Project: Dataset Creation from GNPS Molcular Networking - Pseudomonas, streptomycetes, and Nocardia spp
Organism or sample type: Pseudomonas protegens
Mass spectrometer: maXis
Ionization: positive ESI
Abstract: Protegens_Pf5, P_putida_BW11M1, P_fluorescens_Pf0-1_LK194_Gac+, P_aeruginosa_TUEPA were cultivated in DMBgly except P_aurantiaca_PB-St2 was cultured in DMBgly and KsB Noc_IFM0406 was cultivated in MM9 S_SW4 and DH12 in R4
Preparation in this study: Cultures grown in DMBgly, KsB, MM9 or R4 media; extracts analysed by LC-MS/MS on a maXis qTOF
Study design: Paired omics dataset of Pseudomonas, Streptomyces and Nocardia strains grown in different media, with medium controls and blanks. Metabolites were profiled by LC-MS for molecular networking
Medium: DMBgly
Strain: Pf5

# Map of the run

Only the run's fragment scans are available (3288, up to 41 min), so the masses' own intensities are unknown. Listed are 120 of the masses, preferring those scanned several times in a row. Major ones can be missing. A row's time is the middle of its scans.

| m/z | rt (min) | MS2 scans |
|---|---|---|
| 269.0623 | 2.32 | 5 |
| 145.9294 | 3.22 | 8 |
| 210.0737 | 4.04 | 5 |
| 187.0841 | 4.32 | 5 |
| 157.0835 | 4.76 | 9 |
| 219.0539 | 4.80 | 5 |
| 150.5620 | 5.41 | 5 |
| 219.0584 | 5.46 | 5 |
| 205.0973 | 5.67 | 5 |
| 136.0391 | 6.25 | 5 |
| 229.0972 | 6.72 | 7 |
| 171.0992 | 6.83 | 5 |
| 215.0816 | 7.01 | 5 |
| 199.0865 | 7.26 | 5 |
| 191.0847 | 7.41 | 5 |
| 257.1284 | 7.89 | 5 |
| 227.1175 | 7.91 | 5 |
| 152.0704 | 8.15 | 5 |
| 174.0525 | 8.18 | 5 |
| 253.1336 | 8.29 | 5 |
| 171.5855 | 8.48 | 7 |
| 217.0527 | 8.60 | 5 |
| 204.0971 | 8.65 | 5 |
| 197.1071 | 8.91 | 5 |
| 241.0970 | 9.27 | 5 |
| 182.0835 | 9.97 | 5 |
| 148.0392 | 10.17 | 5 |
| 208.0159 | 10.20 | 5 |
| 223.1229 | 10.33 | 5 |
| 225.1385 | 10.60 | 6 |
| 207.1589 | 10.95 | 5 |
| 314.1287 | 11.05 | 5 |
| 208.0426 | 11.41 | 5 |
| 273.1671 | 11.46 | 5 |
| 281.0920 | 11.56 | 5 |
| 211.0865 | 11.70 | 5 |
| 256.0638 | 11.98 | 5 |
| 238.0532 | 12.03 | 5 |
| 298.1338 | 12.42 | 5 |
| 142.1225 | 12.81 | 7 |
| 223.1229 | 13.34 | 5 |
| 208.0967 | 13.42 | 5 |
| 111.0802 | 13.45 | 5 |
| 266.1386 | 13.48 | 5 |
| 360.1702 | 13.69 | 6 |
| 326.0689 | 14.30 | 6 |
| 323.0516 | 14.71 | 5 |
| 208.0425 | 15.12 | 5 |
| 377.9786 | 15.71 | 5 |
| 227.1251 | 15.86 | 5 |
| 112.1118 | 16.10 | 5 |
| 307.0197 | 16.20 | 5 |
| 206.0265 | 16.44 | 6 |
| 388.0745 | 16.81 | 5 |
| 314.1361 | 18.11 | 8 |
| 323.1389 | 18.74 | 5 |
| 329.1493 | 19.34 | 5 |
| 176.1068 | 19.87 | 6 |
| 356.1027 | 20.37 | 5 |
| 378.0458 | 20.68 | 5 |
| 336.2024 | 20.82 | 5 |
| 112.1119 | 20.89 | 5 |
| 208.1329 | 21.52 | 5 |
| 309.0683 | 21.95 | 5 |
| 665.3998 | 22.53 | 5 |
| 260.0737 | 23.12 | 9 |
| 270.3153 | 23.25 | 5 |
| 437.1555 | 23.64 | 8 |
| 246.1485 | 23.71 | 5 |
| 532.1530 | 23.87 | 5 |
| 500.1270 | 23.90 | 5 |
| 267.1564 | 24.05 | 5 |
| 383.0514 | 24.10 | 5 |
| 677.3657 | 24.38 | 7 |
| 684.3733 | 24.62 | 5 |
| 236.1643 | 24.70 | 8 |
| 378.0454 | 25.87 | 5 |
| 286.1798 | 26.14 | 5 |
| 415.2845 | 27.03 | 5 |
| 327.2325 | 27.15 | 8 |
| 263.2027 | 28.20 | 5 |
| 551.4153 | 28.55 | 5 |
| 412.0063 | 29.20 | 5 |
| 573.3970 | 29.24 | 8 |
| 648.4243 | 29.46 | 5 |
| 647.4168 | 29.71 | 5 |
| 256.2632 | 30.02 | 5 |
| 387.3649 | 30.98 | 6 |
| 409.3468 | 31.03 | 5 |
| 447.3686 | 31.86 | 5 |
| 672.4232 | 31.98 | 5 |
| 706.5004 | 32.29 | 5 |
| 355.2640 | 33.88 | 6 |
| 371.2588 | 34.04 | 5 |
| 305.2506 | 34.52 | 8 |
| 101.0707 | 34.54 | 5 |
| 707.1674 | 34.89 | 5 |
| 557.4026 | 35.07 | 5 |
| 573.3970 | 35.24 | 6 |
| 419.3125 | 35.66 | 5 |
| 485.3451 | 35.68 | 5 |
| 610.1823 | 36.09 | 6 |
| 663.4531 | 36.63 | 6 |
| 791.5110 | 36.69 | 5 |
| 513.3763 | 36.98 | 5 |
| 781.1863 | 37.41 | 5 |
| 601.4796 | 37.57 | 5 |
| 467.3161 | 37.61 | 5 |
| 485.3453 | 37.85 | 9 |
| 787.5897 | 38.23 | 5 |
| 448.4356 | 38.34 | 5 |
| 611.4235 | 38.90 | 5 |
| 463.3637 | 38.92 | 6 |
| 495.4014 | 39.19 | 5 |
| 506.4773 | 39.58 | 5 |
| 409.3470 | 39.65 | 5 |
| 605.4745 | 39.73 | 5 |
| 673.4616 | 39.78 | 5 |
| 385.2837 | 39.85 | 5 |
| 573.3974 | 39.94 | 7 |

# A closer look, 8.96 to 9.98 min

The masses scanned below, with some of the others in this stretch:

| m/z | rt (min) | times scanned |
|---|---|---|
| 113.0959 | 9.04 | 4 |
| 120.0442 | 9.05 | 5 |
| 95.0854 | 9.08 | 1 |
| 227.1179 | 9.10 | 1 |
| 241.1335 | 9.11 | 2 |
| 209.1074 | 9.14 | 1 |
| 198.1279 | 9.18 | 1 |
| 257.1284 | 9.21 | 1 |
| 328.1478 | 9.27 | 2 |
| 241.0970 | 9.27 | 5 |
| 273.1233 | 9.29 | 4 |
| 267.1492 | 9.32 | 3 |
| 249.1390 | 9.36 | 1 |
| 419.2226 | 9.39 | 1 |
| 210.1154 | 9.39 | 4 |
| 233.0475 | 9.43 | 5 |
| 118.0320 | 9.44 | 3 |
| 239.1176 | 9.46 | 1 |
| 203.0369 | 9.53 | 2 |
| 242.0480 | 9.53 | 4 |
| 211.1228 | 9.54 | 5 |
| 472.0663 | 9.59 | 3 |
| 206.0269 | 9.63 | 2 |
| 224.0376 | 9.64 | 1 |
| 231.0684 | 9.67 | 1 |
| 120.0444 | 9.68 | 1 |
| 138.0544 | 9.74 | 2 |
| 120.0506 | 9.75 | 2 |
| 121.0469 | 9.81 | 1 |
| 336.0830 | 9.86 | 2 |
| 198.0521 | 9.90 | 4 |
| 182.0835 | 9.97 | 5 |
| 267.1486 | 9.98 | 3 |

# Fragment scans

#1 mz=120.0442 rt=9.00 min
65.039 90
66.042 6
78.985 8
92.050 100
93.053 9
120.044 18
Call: Composition C7H6NO+; not identified further. (p = 1.00).
Annotated peaks: 65.039 = C5H5+ loss of C2HNO; 92.050 = C6H6N+ loss of CO; 120.044 = precursor

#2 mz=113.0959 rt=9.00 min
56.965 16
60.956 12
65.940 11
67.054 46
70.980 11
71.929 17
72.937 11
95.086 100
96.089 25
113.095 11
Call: Composition C7H13O+; not identified further. (p = 0.99).
Ranked candidates for C7H12O [M+H]+: 46% 2-methylcyclohexanone, CC1CCCCC1=O; 6% 3-Cyclohexene-1-methanol, (R)-, OCC1CC=CCC1; 5% 6,6-dimethyl-2,3-dihydropyran, CC1(C)C=CCCO1; 43% other
Annotated peaks: 67.054 = C5H7+ loss of C2H6O; 95.086 = C7H11+ loss of H2O; 113.095 = precursor

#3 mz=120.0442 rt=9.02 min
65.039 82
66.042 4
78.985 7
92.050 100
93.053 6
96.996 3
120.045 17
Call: Composition C7H6NO+; not identified further. (p = 1.00).
Annotated peaks: 65.039 = C5H5+ loss of C2HNO; 92.050 = C6H6N+ loss of CO; 120.045 = precursor

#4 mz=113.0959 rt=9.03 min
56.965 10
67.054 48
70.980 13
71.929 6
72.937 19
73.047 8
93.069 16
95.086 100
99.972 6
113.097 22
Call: Likely formula C7H12O ([M+H]+, ion C7H13O+). (p = 0.93).
Annotated peaks: 67.054 = C5H7+ loss of C2H6O; 95.086 = C7H11+ loss of H2O; 113.097 = precursor

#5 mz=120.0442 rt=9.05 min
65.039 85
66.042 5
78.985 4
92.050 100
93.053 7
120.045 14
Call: Composition C7H6NO+; not identified further. (p = 1.00).
Annotated peaks: 65.039 = C5H5+ loss of C2HNO; 92.050 = C6H6N+ loss of CO; 120.045 = precursor

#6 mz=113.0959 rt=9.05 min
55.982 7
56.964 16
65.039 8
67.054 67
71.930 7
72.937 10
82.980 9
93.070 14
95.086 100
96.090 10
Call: Likely formula C7H12O ([M+H]+, ion C7H13O+). (p = 0.95).
Annotated peaks: 65.039 = C5H5+; 67.054 = C5H7+ loss of C2H6O; 95.086 = C7H11+ loss of H2O

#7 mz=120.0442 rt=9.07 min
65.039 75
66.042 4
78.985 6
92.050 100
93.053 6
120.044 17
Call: Composition C7H6NO+; not identified further. (p = 1.00).
Annotated peaks: 65.039 = C5H5+ loss of C2HNO; 92.050 = C6H6N+ loss of CO; 120.044 = precursor

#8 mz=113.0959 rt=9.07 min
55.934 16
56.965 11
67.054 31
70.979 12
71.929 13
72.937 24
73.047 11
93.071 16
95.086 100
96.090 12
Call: Composition C7H13O+; not identified further. (p = 0.99).
Ranked candidates for C7H12O [M+H]+: 29% 2-methylcyclohexanone, CC1CCCCC1=O; 3% Exo-Norborneol, OC1CC2CCC1C2; 68% other
Annotated peaks: 67.054 = C5H7+ loss of C2H6O; 95.086 = C7H11+ loss of H2O

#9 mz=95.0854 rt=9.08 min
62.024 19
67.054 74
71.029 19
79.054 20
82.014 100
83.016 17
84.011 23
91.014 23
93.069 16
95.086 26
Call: Composition C7H11+; not identified further. A better scan would help confirm this. Much of the strong signal is not assigned to this ion.

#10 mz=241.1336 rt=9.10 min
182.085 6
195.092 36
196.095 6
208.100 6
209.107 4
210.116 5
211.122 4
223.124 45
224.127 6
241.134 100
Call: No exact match. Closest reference: Velnacrine, Nc1c2c(nc3ccccc13)CCCC2O ([M+H]+ 215.1179), shifted by +26.0157 (+C2H2). Ion C15H17N2O+, neutral C15H16N2O. The formula is firmer than the structure.
Annotated peaks: 182.085 = C12H10N2+•; 195.092 = C13H11N2+ loss of C2H6O; 208.100 = C14H12N2+•; 223.124 = C15H15N2+ loss of H2O; 241.134 = precursor

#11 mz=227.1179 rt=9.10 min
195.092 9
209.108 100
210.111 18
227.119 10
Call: Composition C14H15N2O+; not identified further. (p = 1.00).
Annotated peaks: 195.092 = C13H11N2+ loss of CH4O; 209.108 = C14H13N2+ loss of H2O; 227.119 = precursor

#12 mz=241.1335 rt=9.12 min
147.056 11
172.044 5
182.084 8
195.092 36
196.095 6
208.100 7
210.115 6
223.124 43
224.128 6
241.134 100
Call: Likely formula C15H16N2O ([M+H]+, ion C15H17N2O+). (p = 0.97).
Annotated peaks: 147.056 = C8H7N2O+ loss of C7H10; 182.084 = C12H10N2+•; 195.092 = C13H11N2+ loss of C2H6O; 208.100 = C14H12N2+•; 210.115 = C14H14N2+•; 223.124 = C15H15N2+ loss of H2O; 241.134 = precursor

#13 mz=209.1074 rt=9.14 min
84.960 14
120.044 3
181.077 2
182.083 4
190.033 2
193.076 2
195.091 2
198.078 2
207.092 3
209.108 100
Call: Composition C14H13N2+; not identified further. Another ion of the same compound would help confirm this.

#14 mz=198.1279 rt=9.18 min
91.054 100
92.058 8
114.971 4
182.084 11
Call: Ion formula probably C14H16N+. The call may need more than this one scan. (p = 0.76).
Annotated peaks: 91.054 = C7H7+

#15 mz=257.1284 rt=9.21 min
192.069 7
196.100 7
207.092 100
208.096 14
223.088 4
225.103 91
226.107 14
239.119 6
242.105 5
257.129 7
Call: Ion formula probably C15H17N2O2+. (p = 0.90).
Annotated peaks: 207.092 = C14H11N2+; 223.088 = C14H11N2O+; 225.103 = C14H13N2O+ loss of CH4O; 239.119 = C15H15N2O+ loss of H2O; 257.129 = precursor

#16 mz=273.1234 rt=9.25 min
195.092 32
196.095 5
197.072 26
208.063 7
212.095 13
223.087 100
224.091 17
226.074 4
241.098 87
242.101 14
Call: Likely formula C15H16N2O3 ([M+H]+, ion C15H17N2O3+). (p = 0.98).
Annotated peaks: 195.092 = C13H11N2+ loss of C2H6O3; 197.072 = C12H9N2O+ loss of C3H8O2; 212.095 = C13H12N2O+•; 223.087 = C14H11N2O+; 241.098 = C14H13N2O2+ loss of CH4O

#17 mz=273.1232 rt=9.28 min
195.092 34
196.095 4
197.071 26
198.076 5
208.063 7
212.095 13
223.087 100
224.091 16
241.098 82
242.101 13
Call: Likely formula C15H16N2O3 ([M+H]+, ion C15H17N2O3+). (p = 0.98).
Annotated peaks: 195.092 = C13H11N2+ loss of C2H6O3; 197.071 = C12H9N2O+ loss of C3H8O2; 212.095 = C13H12N2O+•; 223.087 = C14H11N2O+; 241.098 = C14H13N2O2+ loss of CH4O

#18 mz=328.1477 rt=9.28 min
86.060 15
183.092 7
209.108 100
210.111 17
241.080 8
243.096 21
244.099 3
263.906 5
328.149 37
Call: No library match. Candidate ion formulas, none certain: C18H22N3OS+, score 0.32. Fragments with one fitting formula: 86.060 C4H8NO+.

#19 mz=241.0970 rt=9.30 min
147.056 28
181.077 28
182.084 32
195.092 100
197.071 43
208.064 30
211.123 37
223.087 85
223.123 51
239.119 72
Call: Likely formula C14H12N2O2 ([M+H]+, ion C14H13N2O2+). (p = 0.95).
Annotated peaks: 147.056 = C8H7N2O+ loss of C6H6O; 181.077 = C12H9N2+ loss of C2H4O2; 182.084 = C12H10N2+•; 195.092 = C13H11N2+ loss of CH2O2; 197.071 = C12H9N2O+ loss of C2H4O; 208.064 = C13H8N2O+•; 223.087 = C14H11N2O+ loss of H2O

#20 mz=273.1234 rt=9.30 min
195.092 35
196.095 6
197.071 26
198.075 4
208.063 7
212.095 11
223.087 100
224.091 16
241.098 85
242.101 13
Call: Likely formula C15H16N2O3 ([M+H]+, ion C15H17N2O3+). (p = 0.98).
Annotated peaks: 195.092 = C13H11N2+ loss of C2H6O3; 197.071 = C12H9N2O+ loss of C3H8O2; 212.095 = C13H12N2O+•; 223.087 = C14H11N2O+; 241.098 = C14H13N2O2+ loss of CH4O

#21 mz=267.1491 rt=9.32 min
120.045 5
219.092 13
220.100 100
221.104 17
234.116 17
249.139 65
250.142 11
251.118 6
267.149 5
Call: Composition C17H19N2O+; not identified further. (p = 1.00).
Annotated peaks: 120.045 = C7H6NO+; 219.092 = C15H11N2+; 220.100 = C15H12N2+•; 234.116 = C16H14N2+•; 249.139 = C17H17N2+ loss of H2O; 251.118 = C16H15N2O+ loss of CH4; 267.149 = precursor

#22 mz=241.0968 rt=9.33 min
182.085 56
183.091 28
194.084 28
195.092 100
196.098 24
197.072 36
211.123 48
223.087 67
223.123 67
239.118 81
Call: Likely formula C14H12N2O2 ([M+H]+, ion C14H13N2O2+).

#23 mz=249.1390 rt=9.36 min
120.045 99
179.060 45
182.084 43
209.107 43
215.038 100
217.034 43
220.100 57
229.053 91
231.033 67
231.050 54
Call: Ion formula probably C17H17N2+. Another ion of the same compound would help confirm this. Much of the strong signal is not assigned to this ion.

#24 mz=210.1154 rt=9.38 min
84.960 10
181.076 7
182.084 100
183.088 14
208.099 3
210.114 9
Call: Probably not a sample metabolite as such: calcium adduct ion, CaC8H18N4+. (p = 0.53)

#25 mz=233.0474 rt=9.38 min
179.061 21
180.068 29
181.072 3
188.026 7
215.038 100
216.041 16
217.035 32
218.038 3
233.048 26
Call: Likely formula C12H9ClN2O ([M+H]+, ion C12H10ClN2O+). (p = 0.99).
Ranked candidates for C12H9ClN2O [M+H]+: 6% OCc1nccc2c1[nH]c1ccc(Cl)cc12 (in silico); 5% OCc1nccc2c1[nH]c1c(Cl)cccc12 (in silico); 89% other
Annotated peaks: 179.061 = C12H7N2+; 180.068 = C12H8N2+•; 188.026 = C11H7ClN+ loss of CH3NO; 215.038 = C12H8ClN2+ loss of H2O; 233.048 = precursor

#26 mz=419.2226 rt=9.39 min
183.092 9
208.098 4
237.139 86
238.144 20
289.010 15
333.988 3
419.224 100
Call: Ion formula probably C28H27N4+. (p = 0.61).
Ranked candidates for C28H26N4 [M+H]+: 46% Cc1nccc2c3ccccc3n(CCCCn3c4ccccc4c4ccnc(C)c43)c12; 54% other
Annotated peaks: 183.092 = C12H11N2+; 237.139 = C16H17N2+; 419.224 = precursor

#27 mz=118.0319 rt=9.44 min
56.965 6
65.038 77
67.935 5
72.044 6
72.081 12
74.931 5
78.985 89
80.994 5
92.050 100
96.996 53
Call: Ion formula probably C4H8NOS+. The call may need more than this one scan. Much of the strong signal is not assigned to this ion.

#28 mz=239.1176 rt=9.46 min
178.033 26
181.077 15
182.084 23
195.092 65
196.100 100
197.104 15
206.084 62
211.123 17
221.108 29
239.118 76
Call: Likely formula C15H14N2O ([M+H]+, ion C15H15N2O+). (p = 0.93).
Annotated peaks: 181.077 = C12H9N2+ loss of C3H6O; 182.084 = C12H10N2+•; 195.092 = C13H11N2+ loss of C2H4O; 196.100 = C13H12N2+•; 206.084 = C14H10N2+•; 211.123 = C14H15N2+ loss of CO; 221.108 = C15H13N2+ loss of H2O; 239.118 = precursor

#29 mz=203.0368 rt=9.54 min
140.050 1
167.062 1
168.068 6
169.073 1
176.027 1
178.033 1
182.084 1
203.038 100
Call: Likely formula C11H7ClN2 ([M+H]+, ion C11H8ClN2+). (p = 0.94).
Annotated peaks: 140.050 = C10H6N+ loss of CH2ClN; 168.068 = C11H8N2+•; 176.027 = C10H7ClN+ loss of HCN; 203.038 = precursor

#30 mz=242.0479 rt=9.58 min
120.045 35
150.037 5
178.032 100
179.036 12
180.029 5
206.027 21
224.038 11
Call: Likely formula C10H11NO4S ([M+H]+, ion C10H12NO4S+). (p = 0.97).
Ranked candidates for C10H11NO4S [M+H]+: 8% O=C(O)c1ccccc1NC(CS)C(=O)O (in silico); 4% Oc1ccccc1C1=NC(O)(C(O)O)CS1 (in silico); 88% other
Annotated peaks: 120.045 = C7H6NO+; 150.037 = C8H8NS+ loss of C2H4O4; 178.032 = C9H8NOS+ loss of CH2O2 + H2O; 180.029 = C8H6NO4+ loss of C2H6S; 206.027 = C10H8NO2S+ loss of 2 H2O; 224.038 = C10H10NO3S+ loss of H2O

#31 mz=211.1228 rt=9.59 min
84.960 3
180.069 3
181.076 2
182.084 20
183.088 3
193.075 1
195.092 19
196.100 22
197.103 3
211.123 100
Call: Likely formula C14H14N2 ([M+H]+, ion C14H15N2+). (p = 0.98).
Ranked candidates for C14H14N2 [M+H]+: 7% 3-Amino-9-ethylcarbazole, CCn1c2ccccc2c2cc(N)ccc21; 4% 1-ethyl-5,10-dihydrophenazine, CCc1cccc2c1Nc1ccccc1N2; 3% 9-ethyl-1-methyl-9H-pyrido[3,4-b]indole, CCn1c2ccccc2c2ccnc(C)c21; 86% other
Annotated peaks: 181.076 = C12H9N2+ loss of C2H6; 182.084 = C12H10N2+•; 195.092 = C13H11N2+ loss of CH4; 196.100 = C13H12N2+•; 211.123 = precursor

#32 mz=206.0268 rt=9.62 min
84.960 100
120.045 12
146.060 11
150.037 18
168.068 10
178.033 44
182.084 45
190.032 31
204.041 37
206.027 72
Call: Ion formula probably C10H8NO2S+. A better scan would help confirm this.

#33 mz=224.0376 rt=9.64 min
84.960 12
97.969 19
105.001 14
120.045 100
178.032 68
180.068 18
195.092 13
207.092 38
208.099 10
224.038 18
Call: Tentatively Dihydroaeruginoic acid, O=C(O)C1CSC(c2ccccc2O)=N1 (C10H9NO3S, [M+H]+). (p = 0.54).
Ranked candidates for C10H9NO3S [M+H]+: 54% Dihydroaeruginoic acid, O=C(O)C1CSC(c2ccccc2O)=N1; 46% other
Annotated peaks: 97.969 = C3NOS+; 105.001 = C3H5O2S+; 120.045 = C7H6NO+; 178.032 = C9H8NOS+ loss of CH2O2; 224.038 = precursor

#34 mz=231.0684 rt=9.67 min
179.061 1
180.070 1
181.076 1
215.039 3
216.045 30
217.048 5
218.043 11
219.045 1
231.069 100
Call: Likely formula C13H11ClN2 ([M+H]+, ion C13H12ClN2+). (p = 0.96).
Ranked candidates for C13H11ClN2 [M+H]+: 10% CCc1nccc2c1[nH]c1ccc(Cl)cc12 (in silico); 8% 3-chloro-1-ethyl-9H-pyrido[3,4-b]indole, CCc1nc(Cl)cc2c1[nH]c1ccccc12; 82% other
Annotated peaks: 181.076 = C12H9N2+ loss of CH3Cl; 216.045 = C12H9ClN2+•; 231.069 = precursor

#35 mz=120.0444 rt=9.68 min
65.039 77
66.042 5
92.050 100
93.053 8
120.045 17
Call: Composition C7H6NO+; not identified further. May be an in-source fragment. (p = 1.00).
Annotated peaks: 65.039 = C5H5+ loss of C2HNO; 92.050 = C6H6N+ loss of CO; 120.045 = precursor

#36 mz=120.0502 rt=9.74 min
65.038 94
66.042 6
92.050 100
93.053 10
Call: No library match. No confident formula.

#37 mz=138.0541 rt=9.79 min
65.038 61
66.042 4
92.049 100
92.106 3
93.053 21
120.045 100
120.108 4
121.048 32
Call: Composition C7H8NO2+; not identified further. (p = 1.00). Class: Benzene and substituted derivatives.
Annotated peaks: 65.038 = C5H5+ loss of C2H3NO2; 92.049 = C6H6N+ loss of CH2O2; 120.045 = C7H6NO+ loss of H2O

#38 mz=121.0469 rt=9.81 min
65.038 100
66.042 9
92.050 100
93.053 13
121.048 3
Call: Tentatively 2-Aminobenzoic acid, Nc1ccccc1C(=O)O (C7H7NO2, [M+H-H2O]+). What was isolated is the M+1 isotope of that ion. (p = 0.63)

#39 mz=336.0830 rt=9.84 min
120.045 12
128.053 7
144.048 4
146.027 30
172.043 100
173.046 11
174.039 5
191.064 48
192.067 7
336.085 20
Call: Ion formula probably C15H18N3O2S2+. (p = 0.51).
Annotated peaks: 120.045 = C7H6NO+; 128.053 = C6H10NS+; 146.027 = C5H8NO2S+; 172.043 = C7H10NO2S+; 191.064 = C10H11N2S+; 336.085 = precursor

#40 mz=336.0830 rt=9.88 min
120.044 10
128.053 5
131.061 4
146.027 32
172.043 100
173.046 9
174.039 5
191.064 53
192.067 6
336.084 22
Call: Ion formula probably C15H18N3O2S2+. (p = 0.51).
Annotated peaks: 120.044 = C7H6NO+; 128.053 = C6H10NS+; 146.027 = C5H8NO2S+; 172.043 = C7H10NO2S+; 191.064 = C10H11N2S+; 336.084 = precursor

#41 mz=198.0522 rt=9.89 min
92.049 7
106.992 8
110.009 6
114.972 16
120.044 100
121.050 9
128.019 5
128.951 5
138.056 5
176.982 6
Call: Likely formula C10H9NO2 ([M+Na]+, ion C10H9NNaO2+). A better scan would help confirm this. (p = 0.90).
Annotated peaks: 92.049 = C6H6N+; 120.044 = C7H6NO+ loss of C3H3NaO; 138.056 = C7H8NO2+ loss of C3HNa

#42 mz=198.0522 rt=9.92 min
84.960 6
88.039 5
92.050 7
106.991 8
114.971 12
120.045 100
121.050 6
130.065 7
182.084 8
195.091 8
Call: Likely formula C10H9NO2 ([M+Na]+, ion C10H9NNaO2+). A better scan would help confirm this. (p = 0.90).
Annotated peaks: 88.039 = C3H6NO2+; 92.050 = C6H6N+; 120.045 = C7H6NO+ loss of C3H3NaO; 130.065 = C9H8N+ loss of CHNaO2

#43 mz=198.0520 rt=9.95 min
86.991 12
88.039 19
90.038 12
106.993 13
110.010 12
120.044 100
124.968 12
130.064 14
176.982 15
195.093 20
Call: Composition C10H9NNaO2+; not identified further. A better scan would help confirm this. Much of the strong signal is not assigned to this ion.

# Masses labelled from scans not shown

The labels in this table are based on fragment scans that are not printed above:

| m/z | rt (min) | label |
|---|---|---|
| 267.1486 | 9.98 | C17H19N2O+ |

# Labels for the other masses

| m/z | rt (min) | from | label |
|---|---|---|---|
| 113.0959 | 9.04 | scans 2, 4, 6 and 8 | probably C7H12O [M+H]+ |
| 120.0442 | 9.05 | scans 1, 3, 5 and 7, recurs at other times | C7H6NO+ (perhaps background, or a peak's tail) |
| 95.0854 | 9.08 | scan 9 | probably C7H11+ (the spectrum may be mixed) |
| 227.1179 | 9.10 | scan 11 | C14H15N2O+ |
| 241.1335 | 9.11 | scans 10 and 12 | probably C15H16N2O [M+H]+ |
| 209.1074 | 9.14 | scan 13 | probably C14H13N2+ |
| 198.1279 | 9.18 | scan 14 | tentatively C14H16N+ |
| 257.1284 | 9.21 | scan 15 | tentatively C15H17N2O2+ |
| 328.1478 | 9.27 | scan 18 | unassigned |
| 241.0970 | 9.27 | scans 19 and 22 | probably C14H12N2O2 [M+H]+ |
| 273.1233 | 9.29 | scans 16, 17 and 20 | probably C15H16N2O3 [M+H]+ |
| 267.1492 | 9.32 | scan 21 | C17H19N2O+ |
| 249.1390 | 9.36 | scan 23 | tentatively C17H17N2+ (the spectrum may be mixed) |
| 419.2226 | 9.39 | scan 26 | tentatively C28H27N4+ |
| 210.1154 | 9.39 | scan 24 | probably a calcium adduct ion |
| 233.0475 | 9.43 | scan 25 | probably C12H9ClN2O [M+H]+ |
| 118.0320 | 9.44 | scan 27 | tentatively C4H8NOS+ (the spectrum may be mixed) |
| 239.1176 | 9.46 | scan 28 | probably C15H14N2O [M+H]+ |
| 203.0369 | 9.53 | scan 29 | probably C11H7ClN2 [M+H]+ |
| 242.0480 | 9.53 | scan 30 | probably C10H11NO4S [M+H]+ |
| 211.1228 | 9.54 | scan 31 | probably C14H14N2 [M+H]+ |
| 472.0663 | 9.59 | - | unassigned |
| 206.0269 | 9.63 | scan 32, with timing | probably [M+H-H2O]+ of the molecule that gives 224.0376 (tentatively Dihydroaeruginoic acid) |
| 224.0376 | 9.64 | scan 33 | tentatively Dihydroaeruginoic acid, C10H9NO3S [M+H]+ |
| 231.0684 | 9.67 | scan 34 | probably C13H11ClN2 [M+H]+ |
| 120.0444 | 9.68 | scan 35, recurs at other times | C7H6NO+ (perhaps background, or a peak's tail) |
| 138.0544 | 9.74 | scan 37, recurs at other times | C7H8NO2+ (perhaps background, or a peak's tail) |
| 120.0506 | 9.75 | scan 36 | unassigned |
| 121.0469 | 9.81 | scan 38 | perhaps an isotope peak of C7H6NO+ |
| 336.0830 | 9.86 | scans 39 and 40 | tentatively C15H18N3O2S2+ |
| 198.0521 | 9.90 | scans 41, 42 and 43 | probably C10H9NO2 [M+Na]+ |
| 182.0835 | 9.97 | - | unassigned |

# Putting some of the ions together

- At 9.64 min, 2 masses probably come from one molecule, tentatively Dihydroaeruginoic acid (C10H9NO3S): 224.0376 [M+H]+ and 206.0269 [M+H-H2O]+.